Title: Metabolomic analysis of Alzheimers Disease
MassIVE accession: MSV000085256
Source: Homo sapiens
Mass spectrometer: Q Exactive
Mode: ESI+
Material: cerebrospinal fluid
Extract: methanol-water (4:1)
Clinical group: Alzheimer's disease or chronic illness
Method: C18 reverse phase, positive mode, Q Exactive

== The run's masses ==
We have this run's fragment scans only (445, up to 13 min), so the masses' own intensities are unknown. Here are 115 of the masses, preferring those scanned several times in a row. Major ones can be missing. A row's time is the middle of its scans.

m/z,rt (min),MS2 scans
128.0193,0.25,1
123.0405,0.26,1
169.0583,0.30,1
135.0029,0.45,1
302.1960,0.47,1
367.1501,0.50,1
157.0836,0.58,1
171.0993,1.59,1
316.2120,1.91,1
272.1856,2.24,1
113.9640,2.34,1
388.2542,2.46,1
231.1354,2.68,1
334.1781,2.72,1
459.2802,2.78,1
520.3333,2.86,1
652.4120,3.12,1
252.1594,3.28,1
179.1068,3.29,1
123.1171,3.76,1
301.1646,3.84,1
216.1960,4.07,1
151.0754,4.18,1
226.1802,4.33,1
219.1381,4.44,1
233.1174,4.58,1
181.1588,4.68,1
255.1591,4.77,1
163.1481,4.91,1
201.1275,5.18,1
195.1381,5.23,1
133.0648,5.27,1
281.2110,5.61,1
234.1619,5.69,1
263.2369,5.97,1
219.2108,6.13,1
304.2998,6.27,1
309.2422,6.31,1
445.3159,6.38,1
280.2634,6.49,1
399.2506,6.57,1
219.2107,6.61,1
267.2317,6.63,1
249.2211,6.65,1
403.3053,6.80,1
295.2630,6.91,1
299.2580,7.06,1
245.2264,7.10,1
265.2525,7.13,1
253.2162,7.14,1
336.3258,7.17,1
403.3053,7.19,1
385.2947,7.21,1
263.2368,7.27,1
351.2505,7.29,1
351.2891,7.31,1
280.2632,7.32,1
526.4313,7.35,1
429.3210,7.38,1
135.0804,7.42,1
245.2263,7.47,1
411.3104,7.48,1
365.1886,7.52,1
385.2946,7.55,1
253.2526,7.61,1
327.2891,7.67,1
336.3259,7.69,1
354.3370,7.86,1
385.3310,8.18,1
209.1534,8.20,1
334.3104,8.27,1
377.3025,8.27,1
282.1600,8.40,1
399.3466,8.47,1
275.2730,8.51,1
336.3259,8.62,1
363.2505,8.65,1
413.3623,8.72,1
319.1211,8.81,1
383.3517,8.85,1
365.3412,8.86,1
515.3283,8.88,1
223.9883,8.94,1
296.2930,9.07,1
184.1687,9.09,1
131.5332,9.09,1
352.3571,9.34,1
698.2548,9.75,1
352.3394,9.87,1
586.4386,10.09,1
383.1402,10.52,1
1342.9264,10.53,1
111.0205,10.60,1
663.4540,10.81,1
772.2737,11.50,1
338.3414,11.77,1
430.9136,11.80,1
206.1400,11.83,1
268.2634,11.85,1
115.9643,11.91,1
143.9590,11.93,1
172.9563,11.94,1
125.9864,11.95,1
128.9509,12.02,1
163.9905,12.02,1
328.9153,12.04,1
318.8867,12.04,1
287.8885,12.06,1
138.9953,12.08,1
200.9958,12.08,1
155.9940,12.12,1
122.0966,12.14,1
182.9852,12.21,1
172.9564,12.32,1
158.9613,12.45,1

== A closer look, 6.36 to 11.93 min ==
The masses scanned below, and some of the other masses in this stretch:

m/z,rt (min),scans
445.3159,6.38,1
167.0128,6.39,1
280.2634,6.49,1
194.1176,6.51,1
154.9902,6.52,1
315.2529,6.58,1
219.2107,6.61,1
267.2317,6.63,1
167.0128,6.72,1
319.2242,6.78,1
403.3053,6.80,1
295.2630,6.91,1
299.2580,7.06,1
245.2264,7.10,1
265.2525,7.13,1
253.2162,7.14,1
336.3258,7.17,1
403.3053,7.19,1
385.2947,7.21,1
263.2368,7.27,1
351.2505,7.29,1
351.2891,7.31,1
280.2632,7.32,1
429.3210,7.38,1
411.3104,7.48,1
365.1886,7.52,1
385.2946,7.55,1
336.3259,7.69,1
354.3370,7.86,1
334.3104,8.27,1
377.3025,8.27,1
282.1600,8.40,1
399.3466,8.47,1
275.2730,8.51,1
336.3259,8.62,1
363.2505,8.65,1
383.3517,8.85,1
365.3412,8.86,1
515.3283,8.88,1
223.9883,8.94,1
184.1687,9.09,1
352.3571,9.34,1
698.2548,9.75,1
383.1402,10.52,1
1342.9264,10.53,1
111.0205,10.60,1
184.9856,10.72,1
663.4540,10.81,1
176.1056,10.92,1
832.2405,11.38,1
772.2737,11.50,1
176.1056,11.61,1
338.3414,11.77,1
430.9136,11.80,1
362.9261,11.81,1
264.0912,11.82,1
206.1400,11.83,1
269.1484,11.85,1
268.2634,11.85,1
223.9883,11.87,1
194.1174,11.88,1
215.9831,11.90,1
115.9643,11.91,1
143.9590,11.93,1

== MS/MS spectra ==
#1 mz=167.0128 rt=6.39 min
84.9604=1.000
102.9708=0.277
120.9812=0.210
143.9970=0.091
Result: Likely inorganic or metal-containing ion. Estimated probability 0.80.

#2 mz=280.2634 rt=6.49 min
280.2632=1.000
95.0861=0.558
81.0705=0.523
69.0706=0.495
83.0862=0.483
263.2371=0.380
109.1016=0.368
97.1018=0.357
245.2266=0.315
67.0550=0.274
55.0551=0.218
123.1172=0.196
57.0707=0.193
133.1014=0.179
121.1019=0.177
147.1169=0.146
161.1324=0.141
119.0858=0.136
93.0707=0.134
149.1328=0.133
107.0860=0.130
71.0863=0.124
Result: Ion formula C18H34NO+; adduct and structure open. Estimated probability 1.00.
Annotated peaks: 280.2632: C18H34NO+ (precursor) | 263.2371: C18H31O+ | 245.2266: C18H29+ | 149.1328: C11H17+ | 147.1169: C11H15+ | 133.1014: C10H13+ | 123.1172: C9H15+ | 121.1019: C9H13+ | 119.0858: C9H11+ | 109.1016: C8H13+ | 107.0860: C8H11+ | 97.1018: C7H13+ | 95.0861: C7H11+ | 93.0707: C7H9+ | 83.0862: C6H11+ | 81.0705: C6H9+ | 71.0863: C5H11+ | 69.0706: C5H9+ | 67.0550: C5H7+ | 57.0707: C4H9+ | 55.0551: C4H7+

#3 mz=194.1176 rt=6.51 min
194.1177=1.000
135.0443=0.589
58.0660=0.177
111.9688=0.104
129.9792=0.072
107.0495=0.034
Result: [M]+ of C11H16NO2; best candidate, uncertain: (4-carboxyphenyl)methyl-trimethylazanium, C[N+](C)(C)Cc1ccc(C(=O)O)cc1. Estimated probability 0.58.
Structure candidates for C11H16NO2 [M]+, most likely first: (4-carboxyphenyl)methyl-trimethylazanium, C[N+](C)(C)Cc1ccc(C(=O)O)cc1 58% | (3-carboxyphenyl)methyl-trimethylazanium, C[N+](C)(C)Cc1cccc(C(=O)O)c1 6% | not listed 36%
Annotated peaks: 194.1177: C11H16NO2+ (precursor) | 135.0443: C8H7O2+ | 107.0495: C7H7O+ | 58.0660: C3H8N+

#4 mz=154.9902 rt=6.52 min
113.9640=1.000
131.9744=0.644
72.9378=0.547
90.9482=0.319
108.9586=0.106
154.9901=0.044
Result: Likely inorganic or metal-containing ion. Estimated probability 0.80.

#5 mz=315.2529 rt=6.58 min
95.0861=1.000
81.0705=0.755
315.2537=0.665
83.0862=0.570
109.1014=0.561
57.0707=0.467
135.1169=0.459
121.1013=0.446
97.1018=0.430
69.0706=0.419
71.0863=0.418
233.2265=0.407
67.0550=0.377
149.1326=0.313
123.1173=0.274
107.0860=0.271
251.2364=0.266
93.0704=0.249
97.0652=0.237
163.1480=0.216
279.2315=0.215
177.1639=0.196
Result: Tentatively Octadecanedioic acid, O=C(O)CCCCCCCCCCCCCCCCC(=O)O or a related isomer (C18H34O4, [M+H]+). Estimated probability 0.60.
Annotated peaks: 315.2537: C18H35O4+ (precursor) | 233.2265: C17H29+ | 163.1480: C12H19+ | 149.1326: C11H17+ | 135.1169: C10H15+ | 123.1173: C9H15+ | 121.1013: C9H13+ | 109.1014: C8H13+ | 107.0860: C8H11+ | 97.1018: C7H13+ | 97.0652: C6H9O+ | 95.0861: C7H11+ | 93.0704: C7H9+ | 83.0862: C6H11+ | 81.0705: C6H9+ | 71.0863: C5H11+ | 69.0706: C5H9+ | 67.0550: C5H7+ | 57.0707: C4H9+

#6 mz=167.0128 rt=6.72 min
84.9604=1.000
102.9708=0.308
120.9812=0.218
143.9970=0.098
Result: Likely inorganic or metal-containing ion. Estimated probability 0.80.

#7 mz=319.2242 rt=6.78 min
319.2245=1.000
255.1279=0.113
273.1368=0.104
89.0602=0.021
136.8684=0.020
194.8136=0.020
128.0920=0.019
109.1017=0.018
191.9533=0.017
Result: Ion formula C18H32NaO3+; adduct and structure open. This ion alone may not settle the call.

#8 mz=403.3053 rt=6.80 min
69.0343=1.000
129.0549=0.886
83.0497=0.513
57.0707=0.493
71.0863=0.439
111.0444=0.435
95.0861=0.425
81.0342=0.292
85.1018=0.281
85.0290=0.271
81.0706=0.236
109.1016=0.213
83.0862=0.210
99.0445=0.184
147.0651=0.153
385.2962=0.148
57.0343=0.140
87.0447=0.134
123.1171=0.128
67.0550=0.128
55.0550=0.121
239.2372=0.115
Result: Tentatively Span 40, CCCCCCCCCCCCCCCC(=O)OCC(O)C1OCC(O)C1O or a related isomer (C22H42O6, [M+H]+). Estimated probability 0.66.
Annotated peaks: 385.2962: C22H41O5+ | 239.2372: C16H31O+ | 147.0651: C6H11O4+ | 129.0549: C6H9O3+ | 123.1171: C9H15+ | 111.0444: C6H7O2+ | 109.1016: C8H13+ | 99.0445: C5H7O2+ | 95.0861: C7H11+ | 87.0447: C4H7O2+ | 85.1018: C6H13+ | 85.0290: C4H5O2+ | 83.0862: C6H11+ | 83.0497: C5H7O+ | 81.0706: C6H9+ | 81.0342: C5H5O+ | 71.0863: C5H11+ | 69.0343: C4H5O+ | 67.0550: C5H7+ | 57.0707: C4H9+ | 57.0343: C3H5O+ | 55.0550: C4H7+

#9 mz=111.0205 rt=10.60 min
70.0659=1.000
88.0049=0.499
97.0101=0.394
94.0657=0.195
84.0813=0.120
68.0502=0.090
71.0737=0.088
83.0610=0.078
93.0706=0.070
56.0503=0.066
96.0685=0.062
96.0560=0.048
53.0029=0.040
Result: Unassigned.

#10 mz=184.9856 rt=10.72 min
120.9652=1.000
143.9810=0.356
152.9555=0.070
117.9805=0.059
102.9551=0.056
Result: Likely inorganic or metal-containing ion. Estimated probability 0.80.

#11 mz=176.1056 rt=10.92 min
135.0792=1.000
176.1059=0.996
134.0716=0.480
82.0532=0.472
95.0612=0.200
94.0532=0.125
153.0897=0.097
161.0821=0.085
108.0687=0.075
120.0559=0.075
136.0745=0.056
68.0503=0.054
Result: Small ions: 134.0716 C7H8N3+, 120.0559 C6H6N3+.

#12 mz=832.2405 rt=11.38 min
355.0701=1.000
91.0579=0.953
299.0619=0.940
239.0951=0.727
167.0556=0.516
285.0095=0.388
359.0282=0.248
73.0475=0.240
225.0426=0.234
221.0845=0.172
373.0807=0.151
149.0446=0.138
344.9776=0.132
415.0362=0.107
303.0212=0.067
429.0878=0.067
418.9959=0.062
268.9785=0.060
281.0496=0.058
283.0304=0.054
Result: Likely siloxane background ion. Estimated probability 0.95.

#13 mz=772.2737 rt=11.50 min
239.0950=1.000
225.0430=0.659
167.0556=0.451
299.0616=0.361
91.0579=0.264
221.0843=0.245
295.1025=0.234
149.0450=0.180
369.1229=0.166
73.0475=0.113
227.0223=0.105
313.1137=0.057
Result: Likely siloxane background ion. Estimated probability 0.95.

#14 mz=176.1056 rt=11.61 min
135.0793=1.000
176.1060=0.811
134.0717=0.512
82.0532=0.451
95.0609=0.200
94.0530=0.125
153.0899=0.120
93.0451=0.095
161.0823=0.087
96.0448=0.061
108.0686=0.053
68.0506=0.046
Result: Small ions: 161.0823 C8H9N4+, 134.0717 C7H8N3+, 96.0448 C5H6NO+.

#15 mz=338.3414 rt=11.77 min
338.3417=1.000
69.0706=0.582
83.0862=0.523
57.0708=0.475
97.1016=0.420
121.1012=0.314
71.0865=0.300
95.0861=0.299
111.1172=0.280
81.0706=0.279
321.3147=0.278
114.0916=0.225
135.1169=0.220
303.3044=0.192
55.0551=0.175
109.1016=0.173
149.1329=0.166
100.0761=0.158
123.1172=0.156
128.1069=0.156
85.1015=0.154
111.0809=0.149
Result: A weak lead: FA 22:1 amide, C22H43NO, [M+H]+. Estimated probability 0.58.
Annotated peaks: 338.3417: C22H44NO+ (precursor) | 149.1329: C11H17+ | 135.1169: C10H15+ | 128.1069: C7H14NO+ | 123.1172: C9H15+ | 121.1012: C9H13+ | 114.0916: C6H12NO+ | 111.1172: C8H15+ | 111.0809: C7H11O+ | 109.1016: C8H13+ | 100.0761: C5H10NO+ | 97.1016: C7H13+ | 95.0861: C7H11+ | 85.1015: C6H13+ | 83.0862: C6H11+ | 81.0706: C6H9+ | 71.0865: C5H11+ | 69.0706: C5H9+ | 57.0708: C4H9+ | 55.0551: C4H7+

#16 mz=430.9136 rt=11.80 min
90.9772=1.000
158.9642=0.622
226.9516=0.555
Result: Likely salt cluster ion. Estimated probability 0.84.

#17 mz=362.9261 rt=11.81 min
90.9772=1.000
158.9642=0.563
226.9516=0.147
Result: Likely salt cluster ion. Estimated probability 0.94.

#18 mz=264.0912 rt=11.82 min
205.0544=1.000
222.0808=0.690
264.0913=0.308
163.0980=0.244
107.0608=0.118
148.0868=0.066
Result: Precursor loses C2H2O to 222.0808. Small ions: 163.0980 C8H11N4+, 107.0608 C6H7N2+.

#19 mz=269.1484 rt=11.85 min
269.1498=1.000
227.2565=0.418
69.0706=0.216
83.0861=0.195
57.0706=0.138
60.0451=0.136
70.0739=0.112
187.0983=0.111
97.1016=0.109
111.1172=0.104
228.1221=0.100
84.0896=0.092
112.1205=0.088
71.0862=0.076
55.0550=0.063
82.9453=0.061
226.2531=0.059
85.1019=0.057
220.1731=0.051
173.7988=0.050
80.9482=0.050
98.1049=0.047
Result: Small ions: 111.1172 C8H15+, 97.1016 C7H13+, 85.1019 C6H13+, 83.0861 C6H11+, 71.0862 C5H11+, 69.0706 C5H9+, 60.0451 C2H6NO+, 55.0550 C4H7+.

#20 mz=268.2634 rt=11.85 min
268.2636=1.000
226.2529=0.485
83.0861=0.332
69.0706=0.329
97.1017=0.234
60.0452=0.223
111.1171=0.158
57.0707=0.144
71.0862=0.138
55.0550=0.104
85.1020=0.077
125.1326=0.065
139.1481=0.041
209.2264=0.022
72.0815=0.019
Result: Tentative composition C17H34NO+. Estimated probability 0.88.
Annotated peaks: 268.2636: C17H34NO+ (precursor) | 226.2529: C15H32N+ | 209.2264: C15H29+ | 139.1481: C10H19+ | 125.1326: C9H17+ | 111.1171: C8H15+ | 97.1017: C7H13+ | 85.1020: C6H13+ | 83.0861: C6H11+ | 72.0815: C4H10N+ | 71.0862: C5H11+ | 69.0706: C5H9+ | 60.0452: C2H6NO+ | 57.0707: C4H9+ | 55.0550: C4H7+

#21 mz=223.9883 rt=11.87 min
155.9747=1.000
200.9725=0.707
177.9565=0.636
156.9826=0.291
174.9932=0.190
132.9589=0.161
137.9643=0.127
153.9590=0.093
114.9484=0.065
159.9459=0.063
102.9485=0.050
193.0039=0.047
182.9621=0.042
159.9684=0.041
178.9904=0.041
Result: Likely inorganic or metal-containing ion. Estimated probability 0.80.

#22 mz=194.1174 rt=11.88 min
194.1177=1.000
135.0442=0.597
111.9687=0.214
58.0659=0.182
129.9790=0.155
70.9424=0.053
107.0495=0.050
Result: Ion formula C11H16NO2+; adduct and structure open. A better scan would help confirm this. Estimated probability 0.98.
Annotated peaks: 194.1177: C11H16NO2+ (precursor) | 135.0442: C8H7O2+ | 107.0495: C7H7O+ | 58.0659: C3H8N+

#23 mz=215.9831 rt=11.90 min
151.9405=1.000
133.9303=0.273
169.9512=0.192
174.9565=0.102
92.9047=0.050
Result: Likely inorganic or metal-containing ion. Estimated probability 0.80.

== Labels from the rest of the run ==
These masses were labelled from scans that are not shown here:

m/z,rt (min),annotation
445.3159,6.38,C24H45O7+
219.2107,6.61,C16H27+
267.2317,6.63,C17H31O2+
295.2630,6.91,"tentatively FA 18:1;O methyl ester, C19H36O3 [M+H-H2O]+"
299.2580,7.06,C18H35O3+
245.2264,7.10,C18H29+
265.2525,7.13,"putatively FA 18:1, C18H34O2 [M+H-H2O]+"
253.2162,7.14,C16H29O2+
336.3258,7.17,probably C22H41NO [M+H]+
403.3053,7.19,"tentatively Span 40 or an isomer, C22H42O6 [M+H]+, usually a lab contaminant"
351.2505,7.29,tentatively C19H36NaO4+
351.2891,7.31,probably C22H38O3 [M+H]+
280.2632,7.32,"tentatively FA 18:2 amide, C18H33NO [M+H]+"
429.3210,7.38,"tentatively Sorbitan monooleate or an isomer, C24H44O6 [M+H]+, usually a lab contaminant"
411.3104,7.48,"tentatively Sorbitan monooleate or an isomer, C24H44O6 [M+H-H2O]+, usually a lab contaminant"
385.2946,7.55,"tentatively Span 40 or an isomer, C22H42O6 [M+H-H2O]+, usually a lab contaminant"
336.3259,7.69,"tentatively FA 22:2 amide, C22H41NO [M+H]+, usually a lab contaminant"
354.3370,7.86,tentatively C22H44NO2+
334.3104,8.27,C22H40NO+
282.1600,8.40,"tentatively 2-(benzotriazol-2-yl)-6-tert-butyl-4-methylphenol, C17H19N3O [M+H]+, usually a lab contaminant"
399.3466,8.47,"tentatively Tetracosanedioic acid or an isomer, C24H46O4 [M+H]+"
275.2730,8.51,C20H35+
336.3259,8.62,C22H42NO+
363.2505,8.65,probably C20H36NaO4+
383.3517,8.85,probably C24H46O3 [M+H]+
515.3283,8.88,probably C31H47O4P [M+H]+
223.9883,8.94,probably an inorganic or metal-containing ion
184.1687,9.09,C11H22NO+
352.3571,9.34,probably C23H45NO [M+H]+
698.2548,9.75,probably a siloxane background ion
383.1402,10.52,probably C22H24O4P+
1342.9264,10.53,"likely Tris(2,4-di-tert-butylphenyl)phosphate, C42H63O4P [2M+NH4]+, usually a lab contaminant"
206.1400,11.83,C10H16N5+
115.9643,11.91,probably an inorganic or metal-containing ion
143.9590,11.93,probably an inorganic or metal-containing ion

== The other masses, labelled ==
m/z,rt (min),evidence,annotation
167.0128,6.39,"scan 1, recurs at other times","probably an inorganic or metal-containing ion (perhaps background, or a peak's tail)"
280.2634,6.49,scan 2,C18H34NO+
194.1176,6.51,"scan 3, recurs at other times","tentatively (4-carboxyphenyl)methyl-trimethylazanium, C11H16NO2 [M]+, usually a lab contaminant (perhaps background, or a peak's tail)"
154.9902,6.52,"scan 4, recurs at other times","probably an inorganic or metal-containing ion (perhaps background, or a peak's tail)"
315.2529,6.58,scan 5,"tentatively Octadecanedioic acid or an isomer, C18H34O4 [M+H]+"
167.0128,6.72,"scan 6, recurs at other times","probably an inorganic or metal-containing ion (perhaps background, or a peak's tail)"
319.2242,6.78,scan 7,probably C18H32NaO3+
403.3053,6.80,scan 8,"tentatively Span 40 or an isomer, C22H42O6 [M+H]+, usually a lab contaminant"
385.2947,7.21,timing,"probably [M+H-H2O]+ of the molecule that gives 403.3053 (tentatively Span 40 or an isomer), usually a lab contaminant"
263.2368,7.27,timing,probably [M+H-NH3]+ of the molecule that gives 280.2632 (tentatively FA 18:2 amide)
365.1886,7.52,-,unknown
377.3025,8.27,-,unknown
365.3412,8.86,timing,probably [M+H-H2O]+ of the molecule that gives 383.3517 (C24H46O3)
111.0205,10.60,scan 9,unknown
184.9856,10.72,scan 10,probably an inorganic or metal-containing ion
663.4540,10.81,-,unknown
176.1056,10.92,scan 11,unknown
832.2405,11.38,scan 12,probably a siloxane background ion
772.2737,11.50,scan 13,probably a siloxane background ion
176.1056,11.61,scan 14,unknown
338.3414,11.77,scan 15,"tentatively FA 22:1 amide, C22H43NO [M+H]+, usually a lab contaminant"
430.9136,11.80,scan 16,probably a salt cluster ion
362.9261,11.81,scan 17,probably a salt cluster ion
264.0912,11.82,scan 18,unknown
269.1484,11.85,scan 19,unknown
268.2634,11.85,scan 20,tentatively C17H34NO+
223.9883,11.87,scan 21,probably an inorganic or metal-containing ion
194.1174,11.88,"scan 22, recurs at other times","probably C11H16NO2+ (perhaps background, or a peak's tail)"
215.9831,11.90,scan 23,probably an inorganic or metal-containing ion

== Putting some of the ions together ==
- At 7.19 min, 2 masses probably come from one molecule, tentatively Span 40 or an isomer (C22H42O6), usually a lab contaminant: 403.3053 [M+H]+ and 385.2947 [M+H-H2O]+.
- At 7.32 min, 2 masses probably come from one molecule, tentatively FA 18:2 amide (C18H33NO): 280.2632 [M+H]+ and 263.2368 [M+H-NH3]+.
- At 8.85 min, 2 masses probably come from one molecule, C24H46O3: 383.3517 [M+H]+ and 365.3412 [M+H-H2O]+.